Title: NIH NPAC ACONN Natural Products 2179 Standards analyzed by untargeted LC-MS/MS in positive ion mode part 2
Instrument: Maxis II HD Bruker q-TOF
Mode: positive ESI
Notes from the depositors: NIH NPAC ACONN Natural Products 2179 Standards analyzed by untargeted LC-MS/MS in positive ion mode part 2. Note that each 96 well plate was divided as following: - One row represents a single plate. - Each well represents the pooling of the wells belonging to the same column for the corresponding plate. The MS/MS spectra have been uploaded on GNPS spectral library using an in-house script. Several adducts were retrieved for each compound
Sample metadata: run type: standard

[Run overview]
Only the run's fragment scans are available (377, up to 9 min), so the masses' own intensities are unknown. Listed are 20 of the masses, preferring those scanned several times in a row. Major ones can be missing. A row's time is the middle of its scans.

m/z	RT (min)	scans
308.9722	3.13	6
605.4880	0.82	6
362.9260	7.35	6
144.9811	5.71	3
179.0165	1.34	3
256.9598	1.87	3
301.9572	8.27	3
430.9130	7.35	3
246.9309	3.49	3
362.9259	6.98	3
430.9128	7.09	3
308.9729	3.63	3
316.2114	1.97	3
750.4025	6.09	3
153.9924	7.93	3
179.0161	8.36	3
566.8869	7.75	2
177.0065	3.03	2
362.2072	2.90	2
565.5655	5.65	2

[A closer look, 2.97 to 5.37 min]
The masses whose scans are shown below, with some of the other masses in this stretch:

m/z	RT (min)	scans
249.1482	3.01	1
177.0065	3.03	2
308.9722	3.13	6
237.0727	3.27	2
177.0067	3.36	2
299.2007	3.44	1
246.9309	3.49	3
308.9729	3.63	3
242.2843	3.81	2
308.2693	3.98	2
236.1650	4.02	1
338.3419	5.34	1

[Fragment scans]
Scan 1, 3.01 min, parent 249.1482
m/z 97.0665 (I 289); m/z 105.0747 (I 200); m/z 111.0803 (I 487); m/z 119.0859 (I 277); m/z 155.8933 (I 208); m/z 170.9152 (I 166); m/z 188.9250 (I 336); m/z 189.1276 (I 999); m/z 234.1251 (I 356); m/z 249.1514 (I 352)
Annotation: The ion is C15H21O3+.
Candidates for C15H20O3 [M+H]+, with the chance of each: C=C1C(=O)OC2CC(C)C(CCC(C)=O)=CCC12: 0.22 | something else: 0.78

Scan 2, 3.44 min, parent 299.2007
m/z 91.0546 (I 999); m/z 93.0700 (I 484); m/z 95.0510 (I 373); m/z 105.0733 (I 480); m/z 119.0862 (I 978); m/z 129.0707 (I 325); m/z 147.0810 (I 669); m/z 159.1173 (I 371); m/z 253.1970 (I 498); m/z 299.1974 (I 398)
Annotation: The ion is C20H27O2+.

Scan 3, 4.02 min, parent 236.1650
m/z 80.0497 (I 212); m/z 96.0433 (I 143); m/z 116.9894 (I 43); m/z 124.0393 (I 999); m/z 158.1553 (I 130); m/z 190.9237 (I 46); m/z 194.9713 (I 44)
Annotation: C14H22NO2+; most likely C14H21NO2 as [M+H]+. No structure assigned. Class: Pyridines and derivatives.
Candidates for C14H21NO2 [M+H]+, with the chance of each: octan-2-yl pyridine-4-carboxylate, CCCCCCC(C)OC(=O)c1ccncc1: 0.12 | something else: 0.88

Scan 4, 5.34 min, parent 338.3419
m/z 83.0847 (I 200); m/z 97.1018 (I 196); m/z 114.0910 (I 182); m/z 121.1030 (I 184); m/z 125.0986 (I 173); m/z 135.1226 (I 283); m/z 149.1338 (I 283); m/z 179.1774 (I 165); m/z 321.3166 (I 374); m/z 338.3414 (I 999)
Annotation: The ion is C22H44NO+.

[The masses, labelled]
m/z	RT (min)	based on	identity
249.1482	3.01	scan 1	C15H21O3+
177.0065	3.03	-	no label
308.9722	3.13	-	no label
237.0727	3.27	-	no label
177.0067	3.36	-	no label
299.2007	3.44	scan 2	C20H27O2+
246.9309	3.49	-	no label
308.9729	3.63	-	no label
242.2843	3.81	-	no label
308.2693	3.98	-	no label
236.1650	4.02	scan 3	probably C14H21NO2 [M+H]+
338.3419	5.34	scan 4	C22H44NO+